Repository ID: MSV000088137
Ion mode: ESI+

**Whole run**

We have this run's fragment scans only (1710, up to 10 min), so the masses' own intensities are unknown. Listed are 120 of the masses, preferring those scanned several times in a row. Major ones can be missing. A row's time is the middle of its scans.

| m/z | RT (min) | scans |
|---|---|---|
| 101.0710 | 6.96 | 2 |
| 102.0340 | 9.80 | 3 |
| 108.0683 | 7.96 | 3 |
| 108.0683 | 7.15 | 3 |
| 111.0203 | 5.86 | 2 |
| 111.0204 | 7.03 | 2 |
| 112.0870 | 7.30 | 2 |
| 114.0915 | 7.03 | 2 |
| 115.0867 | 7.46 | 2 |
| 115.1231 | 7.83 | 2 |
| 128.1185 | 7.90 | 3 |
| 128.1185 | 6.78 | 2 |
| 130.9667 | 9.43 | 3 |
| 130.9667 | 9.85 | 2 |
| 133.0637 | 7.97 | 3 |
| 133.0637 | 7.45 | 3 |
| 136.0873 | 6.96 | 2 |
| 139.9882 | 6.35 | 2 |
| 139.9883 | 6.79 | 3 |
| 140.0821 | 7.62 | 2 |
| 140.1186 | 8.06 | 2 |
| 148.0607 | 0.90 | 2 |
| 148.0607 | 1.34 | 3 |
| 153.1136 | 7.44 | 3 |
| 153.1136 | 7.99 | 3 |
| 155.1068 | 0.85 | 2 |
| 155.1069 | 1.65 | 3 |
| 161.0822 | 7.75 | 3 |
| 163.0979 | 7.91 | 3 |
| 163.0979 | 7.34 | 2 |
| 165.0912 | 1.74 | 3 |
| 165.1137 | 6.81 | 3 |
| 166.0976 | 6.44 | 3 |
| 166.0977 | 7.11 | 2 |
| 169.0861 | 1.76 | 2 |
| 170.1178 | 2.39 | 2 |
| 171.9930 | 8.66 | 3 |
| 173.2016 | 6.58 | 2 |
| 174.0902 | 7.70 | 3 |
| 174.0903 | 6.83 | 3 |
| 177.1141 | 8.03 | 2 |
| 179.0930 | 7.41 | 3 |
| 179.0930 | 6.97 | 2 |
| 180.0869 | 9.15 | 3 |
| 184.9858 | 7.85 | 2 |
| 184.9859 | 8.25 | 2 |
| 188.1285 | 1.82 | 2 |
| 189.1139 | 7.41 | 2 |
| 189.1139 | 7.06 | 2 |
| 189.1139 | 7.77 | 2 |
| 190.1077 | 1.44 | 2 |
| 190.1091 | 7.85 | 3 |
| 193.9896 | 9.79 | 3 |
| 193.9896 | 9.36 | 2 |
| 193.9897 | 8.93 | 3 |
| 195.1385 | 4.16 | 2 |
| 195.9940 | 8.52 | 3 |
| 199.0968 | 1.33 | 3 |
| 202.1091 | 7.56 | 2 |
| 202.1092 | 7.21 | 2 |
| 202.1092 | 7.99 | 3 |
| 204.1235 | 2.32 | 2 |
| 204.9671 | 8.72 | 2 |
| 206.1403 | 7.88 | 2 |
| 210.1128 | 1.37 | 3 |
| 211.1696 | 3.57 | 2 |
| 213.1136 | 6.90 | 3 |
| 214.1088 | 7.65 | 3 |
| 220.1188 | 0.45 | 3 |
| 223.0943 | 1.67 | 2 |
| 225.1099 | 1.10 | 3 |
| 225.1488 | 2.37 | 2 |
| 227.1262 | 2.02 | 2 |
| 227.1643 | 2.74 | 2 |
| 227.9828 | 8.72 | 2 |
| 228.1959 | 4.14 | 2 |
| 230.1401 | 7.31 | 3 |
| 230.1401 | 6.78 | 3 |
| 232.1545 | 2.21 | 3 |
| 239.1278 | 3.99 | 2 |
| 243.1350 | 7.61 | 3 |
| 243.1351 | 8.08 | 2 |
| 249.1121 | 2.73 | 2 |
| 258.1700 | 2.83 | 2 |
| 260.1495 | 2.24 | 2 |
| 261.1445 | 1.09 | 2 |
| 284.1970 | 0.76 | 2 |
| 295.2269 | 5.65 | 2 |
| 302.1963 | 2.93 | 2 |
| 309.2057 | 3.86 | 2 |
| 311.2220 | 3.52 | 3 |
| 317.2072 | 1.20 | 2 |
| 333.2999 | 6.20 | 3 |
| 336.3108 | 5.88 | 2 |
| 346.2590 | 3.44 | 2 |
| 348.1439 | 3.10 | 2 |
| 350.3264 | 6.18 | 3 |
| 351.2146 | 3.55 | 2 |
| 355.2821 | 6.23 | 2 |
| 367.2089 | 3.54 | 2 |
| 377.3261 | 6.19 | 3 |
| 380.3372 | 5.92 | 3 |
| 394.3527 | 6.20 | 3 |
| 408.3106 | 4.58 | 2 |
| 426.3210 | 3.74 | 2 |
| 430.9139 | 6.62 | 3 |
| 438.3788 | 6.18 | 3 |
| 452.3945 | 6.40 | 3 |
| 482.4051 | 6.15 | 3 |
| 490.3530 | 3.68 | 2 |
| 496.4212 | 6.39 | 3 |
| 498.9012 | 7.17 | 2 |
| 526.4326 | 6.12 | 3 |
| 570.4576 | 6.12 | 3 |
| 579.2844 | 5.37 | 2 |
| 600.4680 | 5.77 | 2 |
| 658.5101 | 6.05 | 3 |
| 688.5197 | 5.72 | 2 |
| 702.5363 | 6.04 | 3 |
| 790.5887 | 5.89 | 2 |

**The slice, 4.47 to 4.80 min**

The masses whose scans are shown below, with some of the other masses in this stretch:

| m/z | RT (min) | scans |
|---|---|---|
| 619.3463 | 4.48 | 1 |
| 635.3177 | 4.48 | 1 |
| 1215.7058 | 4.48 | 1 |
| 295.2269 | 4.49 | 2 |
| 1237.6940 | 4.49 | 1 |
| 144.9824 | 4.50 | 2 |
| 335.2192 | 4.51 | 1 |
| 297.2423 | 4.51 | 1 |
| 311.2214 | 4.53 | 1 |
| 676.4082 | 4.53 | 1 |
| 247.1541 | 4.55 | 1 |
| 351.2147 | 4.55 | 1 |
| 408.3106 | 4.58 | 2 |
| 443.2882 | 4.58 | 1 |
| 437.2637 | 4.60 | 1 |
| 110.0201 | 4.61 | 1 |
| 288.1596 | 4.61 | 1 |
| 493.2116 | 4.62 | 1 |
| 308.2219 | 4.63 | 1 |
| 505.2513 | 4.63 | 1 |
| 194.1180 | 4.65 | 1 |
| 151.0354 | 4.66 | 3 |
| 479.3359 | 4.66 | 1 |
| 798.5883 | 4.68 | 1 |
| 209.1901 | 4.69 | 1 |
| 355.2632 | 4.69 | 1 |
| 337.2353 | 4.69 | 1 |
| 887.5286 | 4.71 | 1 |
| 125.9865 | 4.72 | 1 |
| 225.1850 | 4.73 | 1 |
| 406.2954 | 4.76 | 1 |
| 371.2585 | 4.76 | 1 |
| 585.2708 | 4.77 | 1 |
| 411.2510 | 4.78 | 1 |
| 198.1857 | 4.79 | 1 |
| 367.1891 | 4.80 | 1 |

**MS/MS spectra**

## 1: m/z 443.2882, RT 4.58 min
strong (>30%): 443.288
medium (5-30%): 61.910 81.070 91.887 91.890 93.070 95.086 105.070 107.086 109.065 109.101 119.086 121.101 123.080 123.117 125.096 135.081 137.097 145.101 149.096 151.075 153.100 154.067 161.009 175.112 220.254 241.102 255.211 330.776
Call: Likely formula C24H40N2O4 ([M+Na]+, ion C24H40N2NaO4+). This ion alone may not settle the call. Estimated probability 0.77.
Fragment ions:
81.070 C6H9+
93.070 C7H9+
95.086 C7H11+
105.070 C8H9+
107.086 C8H11+
109.065 C7H9O+
109.101 C8H13+
119.086 C9H11+
121.101 C9H13+
123.080 C8H11O+
123.117 C9H15+
125.096 C8H13O+
135.081 C9H11O+
137.097 C9H13O+
145.101 C11H13+
149.096 C10H13O+
151.075 C9H11O2+
153.100 C6H14N2NaO+
161.009 C6H4NNaO3+•
175.112 C12H15O+
255.211 C19H27+ (loss of C5H13N2NaO4)
443.288 C24H40N2NaO4+ precursor

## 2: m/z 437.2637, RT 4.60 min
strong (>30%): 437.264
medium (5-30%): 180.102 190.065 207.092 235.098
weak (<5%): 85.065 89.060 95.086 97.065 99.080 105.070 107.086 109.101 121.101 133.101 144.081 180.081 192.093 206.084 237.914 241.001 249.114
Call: Low-mass fragments fit 144.081 C10H10N+, 133.101 C10H13+, 121.101 C9H13+, 109.101 C8H13+, 107.086 C8H11+, 105.070 C8H9+, 99.080 C6H11O+, 97.065 C6H9O+, 95.086 C7H11+, 89.060 C4H9O2+, 85.065 C5H9O+. No formula scored well. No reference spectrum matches.

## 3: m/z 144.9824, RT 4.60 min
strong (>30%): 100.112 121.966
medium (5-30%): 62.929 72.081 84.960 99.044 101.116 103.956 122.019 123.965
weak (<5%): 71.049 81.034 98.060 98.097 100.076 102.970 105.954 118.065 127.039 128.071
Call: Likely inorganic or metal-containing ion. A better scan would help confirm this. Estimated probability 0.78.

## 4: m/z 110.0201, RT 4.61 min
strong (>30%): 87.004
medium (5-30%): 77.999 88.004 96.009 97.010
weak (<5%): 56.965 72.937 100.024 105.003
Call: Likely inorganic or metal-containing ion. A better scan would help confirm this. Estimated probability 0.89.

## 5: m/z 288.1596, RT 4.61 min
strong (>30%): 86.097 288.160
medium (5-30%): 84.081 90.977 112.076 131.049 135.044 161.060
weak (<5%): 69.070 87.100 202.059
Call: Tentatively Piperanine, O=C(C=CCCc1ccc2c(c1)OCO2)N1CCCCC1 or a related isomer (C17H21NO3, [M+H]+). Estimated probability 0.62. Likely class: Benzodioxoles.
Fragment ions:
69.070 C5H9+
84.081 C5H10N+
86.097 C5H12N+
112.076 C6H10NO+ (loss of C11H12O2)
131.049 C9H7O+ (loss of C8H15NO2)
135.044 C8H7O2+ (loss of C9H15NO)
161.060 C10H9O2+ (loss of C7H13NO)
288.160 C17H22NO3+ precursor

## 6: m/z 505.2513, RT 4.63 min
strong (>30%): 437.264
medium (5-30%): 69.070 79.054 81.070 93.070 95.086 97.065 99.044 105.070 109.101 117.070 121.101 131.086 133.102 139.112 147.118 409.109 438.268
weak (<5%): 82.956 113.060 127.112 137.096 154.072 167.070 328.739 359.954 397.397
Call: Low-mass fragments fit 147.118 C11H15+, 139.112 C9H15O+, 133.102 C10H13+, 131.086 C10H11+, 121.101 C9H13+, 117.070 C9H9+, 109.101 C8H13+, 105.070 C8H9+, 99.044 C5H7O2+, 97.065 C6H9O+, 95.086 C7H11+, 93.070 C7H9+, 81.070 C6H9+, 79.054 C6H7+, 69.070 C5H9+. No formula scored well. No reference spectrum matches.

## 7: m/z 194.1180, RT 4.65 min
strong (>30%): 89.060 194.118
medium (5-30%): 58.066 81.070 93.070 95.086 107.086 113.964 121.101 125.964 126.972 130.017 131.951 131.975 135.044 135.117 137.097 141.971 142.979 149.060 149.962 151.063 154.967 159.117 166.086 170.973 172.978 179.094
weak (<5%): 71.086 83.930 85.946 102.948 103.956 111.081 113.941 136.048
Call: Tentative composition C11H16NO2+. Estimated probability 0.52.
Chance of each structure:
(4-carboxyphenyl)methyl-trimethylazanium, C[N+](C)(C)Cc1ccc(C(=O)O)cc1 as [M]+ (0.28)
1,3-Benzodioxolylbutanamine, CCC(N)Cc1ccc2c(c1)OCO2 as [M+H]+ (0.08)
something else (0.64)
Fragment ions:
58.066 C3H8N+ (loss of C8H8O2)
71.086 C5H11+ (loss of C6H5NO2)
81.070 C6H9+ (loss of C5H7NO2)
93.070 C7H9+ (loss of C4H7NO2)
95.086 C7H11+ (loss of C4H5NO2)
107.086 C8H11+ (loss of C3H5NO2)
111.081 C7H11O+ (loss of C4H5NO)
121.101 C9H13+ (loss of C2H3NO2)
135.044 C8H7O2+ (loss of C3H9N)
135.117 C10H15+ (loss of CHNO2)
137.097 C9H13O+ (loss of C2H3NO)
149.060 C9H9O2+ (loss of C2H7N)
151.063 C8H9NO2+•
166.086 C9H12NO2+ (loss of C2H4)
179.094 C10H13NO2+•
194.118 C11H16NO2+ precursor

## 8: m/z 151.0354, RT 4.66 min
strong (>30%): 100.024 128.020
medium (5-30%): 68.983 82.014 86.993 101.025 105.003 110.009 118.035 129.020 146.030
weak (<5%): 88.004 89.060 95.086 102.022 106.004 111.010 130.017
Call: Likely magnesium adduct ion: MgC5H7N2O2+. Estimated probability 0.79.

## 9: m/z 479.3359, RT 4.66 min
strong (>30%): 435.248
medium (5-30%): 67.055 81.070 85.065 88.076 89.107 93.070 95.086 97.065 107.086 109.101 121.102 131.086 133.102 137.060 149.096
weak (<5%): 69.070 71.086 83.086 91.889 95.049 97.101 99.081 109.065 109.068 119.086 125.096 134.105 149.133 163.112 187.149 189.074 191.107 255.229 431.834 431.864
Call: Low-mass fragments fit 149.096 C10H13O+, 137.060 C8H9O2+, 133.102 C10H13+, 131.086 C10H11+, 121.102 C9H13+, 109.101 C8H13+, 107.086 C8H11+, 97.065 C6H9O+, 95.086 C7H11+, 93.070 C7H9+, 89.107 C4H13N2+, 88.076 C4H10NO+, 85.065 C5H9O+, 81.070 C6H9+, 67.055 C5H7+. No formula scored well. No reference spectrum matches.

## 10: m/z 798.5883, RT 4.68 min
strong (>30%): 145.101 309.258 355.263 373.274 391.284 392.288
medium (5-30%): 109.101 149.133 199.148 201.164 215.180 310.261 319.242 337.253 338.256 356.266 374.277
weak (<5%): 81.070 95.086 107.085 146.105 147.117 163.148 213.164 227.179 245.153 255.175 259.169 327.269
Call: [2M+NH4]+ of C24H38O4; probably 12-Ketolithocholic acid, CC(CCC(=O)O)C1CCC2C3CCC4CC(O)CCC4(C)C3CC(=O)C12C or a near isomer. This ion alone may not settle the call. Estimated probability 0.77.
Fragment ions:
109.101 C8H13+
145.101 C11H13+
147.117 C11H15+
149.133 C11H17+
199.148 C15H19+
201.164 C15H21+
213.164 C16H21+
215.180 C16H23+
245.153 C16H21O2+
255.175 C18H23O+
259.169 C17H23O2+
309.258 C23H33+
319.242 C24H31+
327.269 C23H35O+
337.253 C24H33O+
355.263 C24H35O2+
373.274 C24H37O3+
391.284 C24H39O4+

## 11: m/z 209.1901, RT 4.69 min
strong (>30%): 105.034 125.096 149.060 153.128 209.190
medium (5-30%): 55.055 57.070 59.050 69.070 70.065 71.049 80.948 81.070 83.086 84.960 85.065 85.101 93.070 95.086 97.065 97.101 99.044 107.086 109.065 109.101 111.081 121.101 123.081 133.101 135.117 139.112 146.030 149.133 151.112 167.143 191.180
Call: Ion formula C14H25O+; adduct and structure open. Estimated probability 1.00.
Fragment ions:
55.055 C4H7+ (loss of C10H18O)
57.070 C4H9+ (loss of C10H16O)
59.050 C3H7O+ (loss of C11H18)
69.070 C5H9+ (loss of C9H16O)
71.049 C4H7O+ (loss of C10H18)
81.070 C6H9+ (loss of C8H16O)
83.086 C6H11+ (loss of C8H14O)
85.065 C5H9O+ (loss of C9H16)
85.101 C6H13+ (loss of C8H12O)
93.070 C7H9+ (loss of C7H16O)
95.086 C7H11+ (loss of C7H14O)
97.065 C6H9O+ (loss of C8H16)
97.101 C7H13+ (loss of C7H12O)
107.086 C8H11+ (loss of C6H14O)
109.065 C7H9O+ (loss of C7H16)
109.101 C8H13+ (loss of C6H12O)
111.081 C7H11O+ (loss of C7H14)
121.101 C9H13+ (loss of C5H12O)
123.081 C8H11O+ (loss of C6H14)
125.096 C8H13O+ (loss of C6H12)
135.117 C10H15+ (loss of C4H10O)
139.112 C9H15O+ (loss of C5H10)
149.133 C11H17+ (loss of C3H8O)
151.112 C10H15O+ (loss of C4H10)
153.128 C10H17O+ (loss of C4H8)
167.143 C11H19O+ (loss of C3H6)
191.180 C14H23+ (loss of H2O)
209.190 C14H25O+ precursor

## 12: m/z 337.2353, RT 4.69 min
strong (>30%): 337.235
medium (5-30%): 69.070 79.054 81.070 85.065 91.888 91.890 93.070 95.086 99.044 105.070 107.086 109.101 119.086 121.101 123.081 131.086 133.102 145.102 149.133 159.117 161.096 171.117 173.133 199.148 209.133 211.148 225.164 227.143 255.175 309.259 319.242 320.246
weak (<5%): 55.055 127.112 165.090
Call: Tentative composition C18H34NaO4+. A better scan would help confirm this. Estimated probability 0.78.
Fragment ions:
55.055 C4H7+
69.070 C5H9+
79.054 C6H7+
81.070 C6H9+
85.065 C5H9O+
93.070 C7H9+
95.086 C7H11+
99.044 C5H7O2+
105.070 C8H9+
107.086 C8H11+
109.101 C8H13+
119.086 C9H11+
121.101 C9H13+
123.081 C8H11O+
127.112 C8H15O+
131.086 C10H11+
133.102 C10H13+
145.102 C11H13+
149.133 C11H17+
159.117 C12H15+
161.096 C11H13O+
165.090 C10H13O2+
171.117 C13H15+
173.133 C13H17+
199.148 C15H19+
337.235 C18H34NaO4+ precursor

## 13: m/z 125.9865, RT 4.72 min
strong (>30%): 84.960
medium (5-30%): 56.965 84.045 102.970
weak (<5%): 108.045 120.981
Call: Likely calcium adduct ion: CaC3H4NO2+. Estimated probability 0.65.

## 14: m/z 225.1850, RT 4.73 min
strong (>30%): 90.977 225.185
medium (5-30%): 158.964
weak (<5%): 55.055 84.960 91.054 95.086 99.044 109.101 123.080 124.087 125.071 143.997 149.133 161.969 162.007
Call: Tentative composition C14H25O2+. A better scan would help confirm this.

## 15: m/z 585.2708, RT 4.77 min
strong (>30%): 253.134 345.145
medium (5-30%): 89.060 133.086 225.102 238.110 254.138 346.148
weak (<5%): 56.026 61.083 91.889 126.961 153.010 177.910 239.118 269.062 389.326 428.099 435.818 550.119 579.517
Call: Likely formula C33H36N4O6 ([M+H]+, ion C33H37N4O6+). Estimated probability 0.89. Likely class: Tetrapyrroles and derivatives.
Chance of each structure for C33H36N4O6 [M+H]+:
C=CC1=C(C)C(=Cc2[nH]c(Cc3[nH]c(C=C4NC(=O)C(C)=C4CCC(=O)O)c(CCC(=O)O)c3C)c(C)c2C=C)NC1=O (0.14)
C=CC1=C(C)C(=O)NC1=Cc1[nH]c(Cc2[nH]c(C=C3NC(=O)C(C)=C3CCC(=O)O)c(CCC(=O)O)c2C)c(C=C)c1C (0.07)
C=C=c1c(C)c(O)[nH]c1=Cc1[nH]c(Cc2[nH]c(C=c3[nH]c(O)c(C)c3=CCC(=O)O)c(CCC(=O)O)c2C)c(C)c1C=C (0.04)
something else (0.75)
Fragment ions:
225.102 C14H13N2O+
238.110 C15H14N2O+•
239.118 C15H15N2O+
253.134 C16H17N2O+
345.145 C18H21N2O5+

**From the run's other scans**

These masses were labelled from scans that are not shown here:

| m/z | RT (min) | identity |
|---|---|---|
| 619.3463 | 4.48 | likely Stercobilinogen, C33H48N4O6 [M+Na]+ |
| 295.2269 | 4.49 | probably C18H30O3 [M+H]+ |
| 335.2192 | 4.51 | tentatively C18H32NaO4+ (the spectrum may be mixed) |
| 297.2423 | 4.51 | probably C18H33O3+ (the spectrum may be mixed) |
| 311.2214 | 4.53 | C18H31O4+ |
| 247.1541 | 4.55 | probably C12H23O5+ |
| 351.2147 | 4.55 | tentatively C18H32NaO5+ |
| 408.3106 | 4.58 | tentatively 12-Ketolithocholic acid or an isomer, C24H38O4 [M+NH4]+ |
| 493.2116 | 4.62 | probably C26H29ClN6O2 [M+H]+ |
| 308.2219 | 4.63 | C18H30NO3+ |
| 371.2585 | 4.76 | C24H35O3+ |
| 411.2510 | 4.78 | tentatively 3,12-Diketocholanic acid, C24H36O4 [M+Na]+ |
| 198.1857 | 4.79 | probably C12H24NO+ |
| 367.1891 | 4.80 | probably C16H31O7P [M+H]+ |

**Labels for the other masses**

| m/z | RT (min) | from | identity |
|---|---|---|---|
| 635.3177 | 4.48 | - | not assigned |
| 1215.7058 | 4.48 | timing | probably [2M+Na]+ of the molecule that gives 619.3463 (likely Stercobilinogen) |
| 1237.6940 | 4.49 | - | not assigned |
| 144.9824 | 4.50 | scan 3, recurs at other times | probably an inorganic or metal-containing ion (perhaps background, or a peak's tail) |
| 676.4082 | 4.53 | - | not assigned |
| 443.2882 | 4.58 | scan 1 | probably C24H40N2O4 [M+Na]+ |
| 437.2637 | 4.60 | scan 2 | not assigned |
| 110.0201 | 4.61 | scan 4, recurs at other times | probably an inorganic or metal-containing ion (perhaps background, or a peak's tail) |
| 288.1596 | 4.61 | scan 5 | tentatively Piperanine or an isomer, C17H21NO3 [M+H]+ |
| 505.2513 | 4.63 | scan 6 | not assigned |
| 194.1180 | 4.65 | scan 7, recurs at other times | tentatively C11H16NO2+ (perhaps background, or a peak's tail) |
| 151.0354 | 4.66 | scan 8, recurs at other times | probably a magnesium adduct ion (perhaps background, or a peak's tail) |
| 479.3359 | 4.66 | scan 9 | not assigned |
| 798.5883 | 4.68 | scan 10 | likely 12-Ketolithocholic acid or an isomer, C24H38O4 [2M+NH4]+ |
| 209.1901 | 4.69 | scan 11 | C14H25O+ |
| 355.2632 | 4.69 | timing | probably [M+H-2H2O]+ of the molecule that gives 798.5883 (likely 12-Ketolithocholic acid or an isomer) |
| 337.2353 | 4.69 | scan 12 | tentatively C18H34NaO4+ |
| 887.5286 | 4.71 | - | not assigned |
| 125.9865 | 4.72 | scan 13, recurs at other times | probably a calcium adduct ion (perhaps background, or a peak's tail) |
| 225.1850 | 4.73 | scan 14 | tentatively C14H25O2+ |
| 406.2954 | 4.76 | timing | probably [M+NH4]+ of the molecule that gives 411.2510 (tentatively 3,12-Diketocholanic acid) |
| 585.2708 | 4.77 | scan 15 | probably C33H36N4O6 [M+H]+ |

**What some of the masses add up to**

- At 4.48 min, 2 masses probably come from one molecule, likely Stercobilinogen (C33H48N4O6): 619.3463 [M+Na]+ and 1215.7058 [2M+Na]+.
- At 4.68 min, 2 masses probably come from one molecule, likely 12-Ketolithocholic acid or an isomer (C24H38O4): 798.5883 [2M+NH4]+ and 355.2632 [M+H-2H2O]+.
- At 4.78 min, 2 masses probably come from one molecule, tentatively 3,12-Diketocholanic acid (C24H36O4): 411.2510 [M+Na]+ and 406.2954 [M+NH4]+.